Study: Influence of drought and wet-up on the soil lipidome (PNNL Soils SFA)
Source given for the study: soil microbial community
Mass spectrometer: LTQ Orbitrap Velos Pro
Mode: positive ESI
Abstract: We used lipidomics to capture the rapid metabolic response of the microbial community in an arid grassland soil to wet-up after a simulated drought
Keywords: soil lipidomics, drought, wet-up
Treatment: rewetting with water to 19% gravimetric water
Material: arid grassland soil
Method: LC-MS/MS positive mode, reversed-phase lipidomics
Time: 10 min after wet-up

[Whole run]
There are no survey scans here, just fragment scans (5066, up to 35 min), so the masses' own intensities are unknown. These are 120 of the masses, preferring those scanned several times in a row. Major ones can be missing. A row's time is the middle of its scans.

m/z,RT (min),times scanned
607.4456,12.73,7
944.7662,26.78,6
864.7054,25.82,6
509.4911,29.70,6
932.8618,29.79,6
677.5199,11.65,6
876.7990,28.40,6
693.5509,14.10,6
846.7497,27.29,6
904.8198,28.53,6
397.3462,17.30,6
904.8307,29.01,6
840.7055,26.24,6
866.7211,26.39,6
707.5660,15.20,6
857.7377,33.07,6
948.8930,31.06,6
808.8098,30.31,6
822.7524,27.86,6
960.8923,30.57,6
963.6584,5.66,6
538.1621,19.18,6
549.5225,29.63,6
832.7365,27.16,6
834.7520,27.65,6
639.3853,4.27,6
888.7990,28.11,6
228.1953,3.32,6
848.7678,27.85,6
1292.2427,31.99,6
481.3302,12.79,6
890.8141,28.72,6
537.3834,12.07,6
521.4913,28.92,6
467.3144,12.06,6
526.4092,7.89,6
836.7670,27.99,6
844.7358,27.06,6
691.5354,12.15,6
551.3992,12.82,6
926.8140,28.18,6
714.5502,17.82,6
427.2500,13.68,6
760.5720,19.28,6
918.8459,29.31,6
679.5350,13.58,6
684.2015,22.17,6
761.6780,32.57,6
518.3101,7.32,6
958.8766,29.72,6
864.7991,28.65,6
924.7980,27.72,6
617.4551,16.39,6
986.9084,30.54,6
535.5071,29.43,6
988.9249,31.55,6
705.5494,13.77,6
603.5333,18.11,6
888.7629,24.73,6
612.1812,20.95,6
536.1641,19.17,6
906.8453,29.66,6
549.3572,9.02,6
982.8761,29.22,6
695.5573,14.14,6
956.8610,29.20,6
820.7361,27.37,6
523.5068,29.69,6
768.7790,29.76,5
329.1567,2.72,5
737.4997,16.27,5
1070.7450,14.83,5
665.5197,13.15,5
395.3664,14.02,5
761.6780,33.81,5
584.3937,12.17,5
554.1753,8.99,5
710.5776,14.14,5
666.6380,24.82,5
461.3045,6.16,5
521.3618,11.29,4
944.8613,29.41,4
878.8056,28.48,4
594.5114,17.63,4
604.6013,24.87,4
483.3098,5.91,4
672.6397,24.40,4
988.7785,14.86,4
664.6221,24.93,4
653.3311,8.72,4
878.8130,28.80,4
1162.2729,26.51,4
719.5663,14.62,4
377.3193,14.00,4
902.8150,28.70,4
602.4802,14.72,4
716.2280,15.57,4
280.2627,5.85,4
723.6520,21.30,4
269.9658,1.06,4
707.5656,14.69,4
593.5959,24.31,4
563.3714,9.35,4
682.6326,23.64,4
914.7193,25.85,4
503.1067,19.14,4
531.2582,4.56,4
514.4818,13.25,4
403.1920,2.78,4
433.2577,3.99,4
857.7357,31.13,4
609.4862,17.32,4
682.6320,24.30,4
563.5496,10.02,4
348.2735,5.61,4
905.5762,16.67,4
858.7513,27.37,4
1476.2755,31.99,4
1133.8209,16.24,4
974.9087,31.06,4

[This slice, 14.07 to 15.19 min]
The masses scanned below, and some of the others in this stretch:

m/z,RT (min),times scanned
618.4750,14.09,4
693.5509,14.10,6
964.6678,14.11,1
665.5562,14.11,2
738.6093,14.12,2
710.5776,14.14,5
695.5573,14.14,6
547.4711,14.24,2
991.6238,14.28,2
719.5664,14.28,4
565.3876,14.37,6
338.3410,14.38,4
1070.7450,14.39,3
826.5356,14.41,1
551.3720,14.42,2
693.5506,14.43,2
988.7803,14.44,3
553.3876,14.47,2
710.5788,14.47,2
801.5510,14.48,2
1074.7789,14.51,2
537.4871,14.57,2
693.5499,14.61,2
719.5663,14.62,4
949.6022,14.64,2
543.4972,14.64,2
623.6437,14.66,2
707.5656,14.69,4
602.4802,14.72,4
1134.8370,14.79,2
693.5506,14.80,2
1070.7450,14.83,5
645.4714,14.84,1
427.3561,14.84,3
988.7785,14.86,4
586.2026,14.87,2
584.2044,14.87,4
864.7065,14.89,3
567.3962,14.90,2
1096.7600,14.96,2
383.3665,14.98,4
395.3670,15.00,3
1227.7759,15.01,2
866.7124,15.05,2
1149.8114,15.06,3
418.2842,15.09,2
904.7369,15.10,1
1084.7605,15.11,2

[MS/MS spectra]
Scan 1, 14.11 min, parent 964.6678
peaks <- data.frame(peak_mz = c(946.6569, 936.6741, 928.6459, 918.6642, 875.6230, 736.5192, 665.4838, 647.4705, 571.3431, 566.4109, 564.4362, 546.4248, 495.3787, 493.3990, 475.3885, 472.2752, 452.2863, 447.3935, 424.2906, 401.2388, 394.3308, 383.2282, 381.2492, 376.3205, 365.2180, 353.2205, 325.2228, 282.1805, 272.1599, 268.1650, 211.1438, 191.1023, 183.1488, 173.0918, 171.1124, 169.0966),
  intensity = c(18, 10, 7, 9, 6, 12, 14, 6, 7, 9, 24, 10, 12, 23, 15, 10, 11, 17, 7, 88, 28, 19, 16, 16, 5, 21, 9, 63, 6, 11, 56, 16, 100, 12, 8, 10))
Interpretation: [M+H]+ of C50H89N7O11; probably Peptidolipin NA, CCCCCCCCCCCCCCCCCC1CC(=O)NC(C(C)O)C(=O)NC(C(C)C)C(=O)NC(C)C(=O)N2CCCC2C(=O)NC(C(C)CC)C(=O)NC(C)C(=O)NC(C(C)O)C(=O)O1 or a near isomer. Class: Peptidomimetics.
Fragment ions:
  m/z 169.0966 C8H13N2O2+
  m/z 171.1124 C8H15N2O2+
  m/z 173.0918 C7H13N2O3+
  m/z 183.1488 C10H19N2O+
  m/z 191.1023 C7H15N2O4+
  m/z 211.1438 C11H19N2O2+
  m/z 268.1650 C13H22N3O3+
  m/z 282.1805 C14H24N3O3+
  m/z 325.2228 C16H29N4O3+
  m/z 353.2205 C22H29N2O2+
  m/z 365.2180 C18H29N4O4+
  m/z 376.3205 C24H42NO2+
  m/z 381.2492 C19H33N4O4+
  m/z 394.3308 C24H44NO3+
  m/z 447.3935 C28H51N2O2+
  m/z 475.3885 C29H51N2O3+
  m/z 546.4248 C32H56N3O4+
  m/z 566.4109 C26H56N5O8+
  m/z 571.3431 C26H47N6O8+
  m/z 918.6642 C49H88N7O9+
  m/z 928.6459 C50H86N7O9+
  m/z 936.6741 C49H90N7O10+
  m/z 946.6569 C50H88N7O10+

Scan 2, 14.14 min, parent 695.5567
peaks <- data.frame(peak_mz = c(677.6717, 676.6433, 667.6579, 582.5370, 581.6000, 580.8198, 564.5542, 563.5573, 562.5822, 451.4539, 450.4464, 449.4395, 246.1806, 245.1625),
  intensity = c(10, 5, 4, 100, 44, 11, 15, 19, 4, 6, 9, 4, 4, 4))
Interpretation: Reads as inorganic or metal-containing ion.

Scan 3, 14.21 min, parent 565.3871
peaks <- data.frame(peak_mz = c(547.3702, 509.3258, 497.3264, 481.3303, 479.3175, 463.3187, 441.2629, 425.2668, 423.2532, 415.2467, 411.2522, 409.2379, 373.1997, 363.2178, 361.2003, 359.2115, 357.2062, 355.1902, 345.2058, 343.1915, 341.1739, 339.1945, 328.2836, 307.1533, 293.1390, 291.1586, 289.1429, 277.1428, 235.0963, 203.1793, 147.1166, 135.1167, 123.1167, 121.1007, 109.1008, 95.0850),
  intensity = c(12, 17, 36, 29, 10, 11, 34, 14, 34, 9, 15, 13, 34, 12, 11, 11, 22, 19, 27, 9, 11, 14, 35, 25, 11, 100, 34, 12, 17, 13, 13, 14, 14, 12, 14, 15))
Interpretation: Likely formula C36H52O5 ([M+H]+, ion C36H53O5+). Class: Prenol lipids.
Fragment ions:
  m/z 95.0850 C7H11+
  m/z 109.1008 C8H13+
  m/z 121.1007 C9H13+
  m/z 123.1167 C9H15+
  m/z 135.1167 C10H15+
  m/z 147.1166 C11H15+
  m/z 203.1793 C15H23+
  m/z 235.0963 C13H15O4+
  m/z 277.1428 C16H21O4+
  m/z 289.1429 C17H21O4+
  m/z 291.1586 C17H23O4+
  m/z 307.1533 C17H23O5+
  m/z 339.1945 C22H27O3+
  m/z 341.1739 C21H25O4+
  m/z 345.2058 C21H29O4+
  m/z 355.1902 C22H27O4+
  m/z 357.2062 C22H29O4+
  m/z 361.2003 C21H29O5+
  m/z 373.1997 C22H29O5+
  m/z 409.2379 C26H33O4+
  m/z 411.2522 C26H35O4+
  m/z 415.2467 C25H35O5+
  m/z 423.2532 C27H35O4+
  m/z 425.2668 C27H37O4+
  m/z 441.2629 C27H37O5+
  m/z 463.3187 C31H43O3+
  m/z 481.3303 C31H45O4+
  m/z 497.3264 C31H45O5+
  m/z 509.3258 C32H45O5+
Structure candidates for C36H52O5 [M+H]+, most likely first:
  CCC(C)C(=O)C12C(=O)C3=C(OC(C)(C)C4OC34)C(CC=C(C)C)(CC(CC=C(C)C)C1(C)CCC=C(C)C)C2=O (in silico) 0.11
  C=C(C)C=CCC1(C)C(CC=C(C)C)CC2(CC=C(C)C)C(=O)C3=C(OC(C(C)(C)O)C3)C1(C(=O)C(C)CC)C2=O (in silico) 0.03
  none of these 0.86

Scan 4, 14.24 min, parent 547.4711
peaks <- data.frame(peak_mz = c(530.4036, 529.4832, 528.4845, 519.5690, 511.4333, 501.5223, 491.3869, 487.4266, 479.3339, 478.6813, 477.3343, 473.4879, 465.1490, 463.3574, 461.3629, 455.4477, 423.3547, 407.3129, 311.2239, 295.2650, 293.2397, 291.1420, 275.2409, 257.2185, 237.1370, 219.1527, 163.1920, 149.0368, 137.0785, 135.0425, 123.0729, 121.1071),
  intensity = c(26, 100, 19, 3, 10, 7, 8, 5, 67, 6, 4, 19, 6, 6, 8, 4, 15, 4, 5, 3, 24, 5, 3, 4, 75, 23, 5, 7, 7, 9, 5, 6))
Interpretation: Ion formula C35H63O4+; adduct and structure open. A better scan would help confirm this. Some main peaks are unassigned, so the spectrum may be mixed.

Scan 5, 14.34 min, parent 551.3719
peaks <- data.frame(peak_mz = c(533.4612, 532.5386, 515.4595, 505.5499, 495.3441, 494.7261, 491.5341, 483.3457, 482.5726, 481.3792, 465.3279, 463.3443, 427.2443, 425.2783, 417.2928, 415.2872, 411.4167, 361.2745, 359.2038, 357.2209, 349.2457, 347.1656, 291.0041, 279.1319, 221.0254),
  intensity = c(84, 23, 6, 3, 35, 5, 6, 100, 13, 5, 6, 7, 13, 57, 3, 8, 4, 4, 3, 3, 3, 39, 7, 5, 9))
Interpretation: Best ion formula, uncertain: C35H51O5+. A better scan would help confirm this. Some main peaks are unassigned, so the spectrum may be mixed.

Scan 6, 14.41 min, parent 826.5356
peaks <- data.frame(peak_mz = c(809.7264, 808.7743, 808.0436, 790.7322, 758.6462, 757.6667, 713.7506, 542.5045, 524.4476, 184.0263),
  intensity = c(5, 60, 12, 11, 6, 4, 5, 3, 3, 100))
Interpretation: Best ion formula, uncertain: C48H77NO8P+. A better scan would help confirm this. Some main peaks are unassigned, so the spectrum may be mixed.

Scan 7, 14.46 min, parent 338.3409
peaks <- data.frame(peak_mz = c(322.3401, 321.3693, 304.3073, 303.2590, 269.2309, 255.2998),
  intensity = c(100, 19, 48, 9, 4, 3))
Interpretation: Best ion formula, uncertain: C22H44NO+. A better scan would help confirm this. Some main peaks are unassigned, so the spectrum may be mixed.

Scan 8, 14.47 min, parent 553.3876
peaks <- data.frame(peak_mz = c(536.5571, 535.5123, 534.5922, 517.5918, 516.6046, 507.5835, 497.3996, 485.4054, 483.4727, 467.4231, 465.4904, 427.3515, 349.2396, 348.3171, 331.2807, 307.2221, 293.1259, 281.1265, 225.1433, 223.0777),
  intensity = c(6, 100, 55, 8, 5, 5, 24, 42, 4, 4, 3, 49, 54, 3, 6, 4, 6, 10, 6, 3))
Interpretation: Best ion formula, uncertain: C35H53O5+. A better scan would help confirm this. Some main peaks are unassigned, so the spectrum may be mixed.

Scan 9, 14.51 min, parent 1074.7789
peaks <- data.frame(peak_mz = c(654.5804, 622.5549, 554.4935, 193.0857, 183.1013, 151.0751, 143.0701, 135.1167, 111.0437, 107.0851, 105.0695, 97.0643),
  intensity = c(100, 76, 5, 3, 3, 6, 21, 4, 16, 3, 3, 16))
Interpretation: Low-mass fragments fit 143.0701 C7H11O3+, 111.0437 C6H7O2+, 97.0643 C6H9O+. Formula: undetermined. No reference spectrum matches.

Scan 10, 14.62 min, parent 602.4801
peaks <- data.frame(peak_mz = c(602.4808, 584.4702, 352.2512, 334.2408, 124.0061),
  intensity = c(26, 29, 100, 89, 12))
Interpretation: Best ion formula, uncertain: C34H68NO5S+. A better scan would help confirm this.
Fragment ions:
  m/z 124.0061 C2H6NO3S+
  m/z 334.2408 C17H36NO3S+
  m/z 352.2512 C17H38NO4S+
  m/z 584.4702 C34H66NO4S+
  m/z 602.4808 precursor

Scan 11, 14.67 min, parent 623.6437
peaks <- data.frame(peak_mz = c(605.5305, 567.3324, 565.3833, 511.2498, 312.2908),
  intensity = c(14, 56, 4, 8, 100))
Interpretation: Best ion formula, uncertain: C40H83N2O2+. A better scan would help confirm this.

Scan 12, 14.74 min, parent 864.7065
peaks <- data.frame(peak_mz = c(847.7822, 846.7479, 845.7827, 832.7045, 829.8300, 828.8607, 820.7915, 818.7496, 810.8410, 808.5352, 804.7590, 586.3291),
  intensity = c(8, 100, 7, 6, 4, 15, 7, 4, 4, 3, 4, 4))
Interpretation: Best ion formula, uncertain: C55H94NO6+. A better scan would help confirm this. Some main peaks are unassigned, so the spectrum may be mixed.

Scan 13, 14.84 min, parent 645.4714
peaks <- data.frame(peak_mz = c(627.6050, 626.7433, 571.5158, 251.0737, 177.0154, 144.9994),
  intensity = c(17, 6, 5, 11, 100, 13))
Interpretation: Best ion formula, uncertain: C39H65O7+. A better scan would help confirm this. Some main peaks are unassigned, so the spectrum may be mixed.

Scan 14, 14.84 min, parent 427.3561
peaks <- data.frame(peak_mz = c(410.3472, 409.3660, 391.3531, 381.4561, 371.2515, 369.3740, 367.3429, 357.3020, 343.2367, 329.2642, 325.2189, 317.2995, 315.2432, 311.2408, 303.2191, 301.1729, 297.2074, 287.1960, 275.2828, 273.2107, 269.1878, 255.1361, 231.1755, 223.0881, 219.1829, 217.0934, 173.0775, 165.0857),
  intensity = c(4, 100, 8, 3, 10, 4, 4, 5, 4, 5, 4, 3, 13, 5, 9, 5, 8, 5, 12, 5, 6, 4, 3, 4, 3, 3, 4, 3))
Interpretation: Ion formula C29H47O2+; adduct and structure open. A better scan would help confirm this. Some main peaks are unassigned, so the spectrum may be mixed.

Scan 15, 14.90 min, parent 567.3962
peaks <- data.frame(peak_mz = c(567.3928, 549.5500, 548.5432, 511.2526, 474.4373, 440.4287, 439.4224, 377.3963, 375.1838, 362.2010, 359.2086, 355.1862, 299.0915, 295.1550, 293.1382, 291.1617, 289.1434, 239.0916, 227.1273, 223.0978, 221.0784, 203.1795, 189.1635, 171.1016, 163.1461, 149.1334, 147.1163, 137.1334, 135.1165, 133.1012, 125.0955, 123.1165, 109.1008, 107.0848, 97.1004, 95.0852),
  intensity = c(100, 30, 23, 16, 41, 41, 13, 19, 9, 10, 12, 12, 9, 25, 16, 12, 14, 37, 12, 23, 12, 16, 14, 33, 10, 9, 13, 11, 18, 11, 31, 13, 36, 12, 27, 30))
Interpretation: Low-mass fragments fit 171.1016 C9H15O3+, 147.1163 C11H15+, 135.1165 C10H15+, 133.1012 C10H13+, 125.0955 C8H13O+, 123.1165 C9H15+, 109.1008 C8H13+, 107.0848 C8H11+, 97.1004 C7H13+, 95.0852 C7H11+. Formula: undetermined. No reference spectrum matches.

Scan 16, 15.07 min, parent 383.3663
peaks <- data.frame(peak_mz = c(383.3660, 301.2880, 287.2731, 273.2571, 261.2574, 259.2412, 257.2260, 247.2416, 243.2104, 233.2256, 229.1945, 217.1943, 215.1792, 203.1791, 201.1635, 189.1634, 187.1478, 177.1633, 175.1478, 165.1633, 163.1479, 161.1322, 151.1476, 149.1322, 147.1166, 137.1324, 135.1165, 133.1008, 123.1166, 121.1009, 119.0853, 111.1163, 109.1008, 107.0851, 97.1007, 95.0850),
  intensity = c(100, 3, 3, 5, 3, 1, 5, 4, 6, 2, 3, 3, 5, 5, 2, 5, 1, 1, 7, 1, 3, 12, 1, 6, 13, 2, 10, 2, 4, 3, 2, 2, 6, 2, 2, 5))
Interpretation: Ion formula C28H47+; adduct and structure open. Class: Steroids and steroid derivatives.
Fragment ions:
  m/z 95.0850 C7H11+
  m/z 97.1007 C7H13+
  m/z 107.0851 C8H11+
  m/z 109.1008 C8H13+
  m/z 111.1163 C8H15+
  m/z 119.0853 C9H11+
  m/z 121.1009 C9H13+
  m/z 123.1166 C9H15+
  m/z 133.1008 C10H13+
  m/z 135.1165 C10H15+
  m/z 137.1324 C10H17+
  m/z 147.1166 C11H15+
  m/z 149.1322 C11H17+
  m/z 151.1476 C11H19+
  m/z 161.1322 C12H17+
  m/z 163.1479 C12H19+
  m/z 165.1633 C12H21+
  m/z 175.1478 C13H19+
  m/z 177.1633 C13H21+
  m/z 187.1478 C14H19+
  m/z 189.1634 C14H21+
  m/z 201.1635 C15H21+
  m/z 203.1791 C15H23+
  m/z 215.1792 C16H23+
  m/z 217.1943 C16H25+
  m/z 229.1945 C17H25+
  m/z 233.2256 C17H29+
  m/z 243.2104 C18H27+
  m/z 247.2416 C18H31+
  m/z 257.2260 C19H29+
  m/z 259.2412 C19H31+
  m/z 261.2574 C19H33+
  m/z 273.2571 C20H33+
  m/z 287.2731 C21H35+
  m/z 301.2880 C22H37+
  m/z 383.3660 precursor

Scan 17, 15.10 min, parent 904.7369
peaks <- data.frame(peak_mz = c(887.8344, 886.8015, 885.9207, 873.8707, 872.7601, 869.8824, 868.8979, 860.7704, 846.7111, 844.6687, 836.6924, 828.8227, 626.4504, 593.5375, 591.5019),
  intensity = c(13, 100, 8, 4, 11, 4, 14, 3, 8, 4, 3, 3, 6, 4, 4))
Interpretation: Best ion formula, uncertain: C58H98NO6+. Some main peaks are unassigned, so the spectrum may be mixed.

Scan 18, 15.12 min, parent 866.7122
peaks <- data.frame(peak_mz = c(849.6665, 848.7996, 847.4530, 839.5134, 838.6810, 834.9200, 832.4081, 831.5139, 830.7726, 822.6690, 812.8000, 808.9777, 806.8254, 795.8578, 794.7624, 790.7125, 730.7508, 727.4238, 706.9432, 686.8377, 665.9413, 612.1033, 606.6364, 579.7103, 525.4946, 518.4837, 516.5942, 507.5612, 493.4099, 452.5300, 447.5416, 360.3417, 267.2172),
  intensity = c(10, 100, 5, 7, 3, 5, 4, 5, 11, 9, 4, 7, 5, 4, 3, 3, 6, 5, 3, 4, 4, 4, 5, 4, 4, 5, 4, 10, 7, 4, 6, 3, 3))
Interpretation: Best ion formula, uncertain: C55H94NO6+. What was isolated is the M+2 isotope of that ion.

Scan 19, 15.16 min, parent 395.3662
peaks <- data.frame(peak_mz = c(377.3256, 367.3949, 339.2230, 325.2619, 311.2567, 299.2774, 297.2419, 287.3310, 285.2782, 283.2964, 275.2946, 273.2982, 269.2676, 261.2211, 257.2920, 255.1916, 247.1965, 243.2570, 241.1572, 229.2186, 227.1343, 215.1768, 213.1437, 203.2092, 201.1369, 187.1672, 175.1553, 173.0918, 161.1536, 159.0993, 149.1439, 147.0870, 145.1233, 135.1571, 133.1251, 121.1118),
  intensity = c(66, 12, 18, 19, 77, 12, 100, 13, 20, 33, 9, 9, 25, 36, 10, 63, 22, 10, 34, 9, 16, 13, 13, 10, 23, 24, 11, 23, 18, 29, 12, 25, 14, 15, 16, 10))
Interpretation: Best ion formula, uncertain: C29H47+. A better scan would help confirm this. Some main peaks are unassigned, so the spectrum may be mixed.

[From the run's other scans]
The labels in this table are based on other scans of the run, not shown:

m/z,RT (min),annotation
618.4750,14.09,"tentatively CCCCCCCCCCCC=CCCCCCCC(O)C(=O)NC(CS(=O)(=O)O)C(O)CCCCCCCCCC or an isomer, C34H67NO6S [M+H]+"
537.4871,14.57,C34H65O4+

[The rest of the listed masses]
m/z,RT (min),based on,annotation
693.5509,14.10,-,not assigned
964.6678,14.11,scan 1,"likely Peptidolipin NA or an isomer, C50H89N7O11 [M+H]+"
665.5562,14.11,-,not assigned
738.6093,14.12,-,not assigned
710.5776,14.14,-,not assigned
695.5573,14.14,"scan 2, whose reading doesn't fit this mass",not assigned
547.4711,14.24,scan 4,probably C35H63O4+ (the spectrum may be mixed)
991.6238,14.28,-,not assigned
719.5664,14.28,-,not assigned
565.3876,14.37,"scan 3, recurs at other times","probably C36H52O5 [M+H]+ (perhaps background, or a peak's tail)"
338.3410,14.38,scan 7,tentatively C22H44NO+ (the spectrum may be mixed)
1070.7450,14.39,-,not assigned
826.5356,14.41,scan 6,tentatively C48H77NO8P+ (the spectrum may be mixed)
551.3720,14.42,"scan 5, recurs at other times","tentatively C35H51O5+ (the spectrum may be mixed) (perhaps background, or a peak's tail)"
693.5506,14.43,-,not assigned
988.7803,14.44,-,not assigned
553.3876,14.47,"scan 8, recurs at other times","tentatively C35H53O5+ (the spectrum may be mixed) (perhaps background, or a peak's tail)"
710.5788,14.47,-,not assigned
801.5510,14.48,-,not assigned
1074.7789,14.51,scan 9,not assigned
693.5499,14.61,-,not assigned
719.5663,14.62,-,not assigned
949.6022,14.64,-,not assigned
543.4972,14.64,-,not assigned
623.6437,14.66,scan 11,tentatively C40H83N2O2+
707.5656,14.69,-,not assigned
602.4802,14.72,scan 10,tentatively C34H68NO5S+
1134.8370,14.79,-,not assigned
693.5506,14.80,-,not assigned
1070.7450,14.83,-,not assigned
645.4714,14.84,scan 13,tentatively C39H65O7+ (the spectrum may be mixed)
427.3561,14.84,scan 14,probably C29H47O2+ (the spectrum may be mixed)
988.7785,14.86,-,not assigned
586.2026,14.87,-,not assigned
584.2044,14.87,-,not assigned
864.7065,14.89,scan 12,tentatively C55H94NO6+ (the spectrum may be mixed)
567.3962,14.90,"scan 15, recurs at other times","not assigned (perhaps background, or a peak's tail)"
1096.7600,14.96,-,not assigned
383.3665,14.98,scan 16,C28H47+
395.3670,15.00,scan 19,tentatively C29H47+ (the spectrum may be mixed)
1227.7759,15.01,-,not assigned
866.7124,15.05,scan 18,perhaps an isotope peak of C55H94NO6+
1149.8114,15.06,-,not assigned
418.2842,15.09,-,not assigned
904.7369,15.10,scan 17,tentatively C58H98NO6+ (the spectrum may be mixed)
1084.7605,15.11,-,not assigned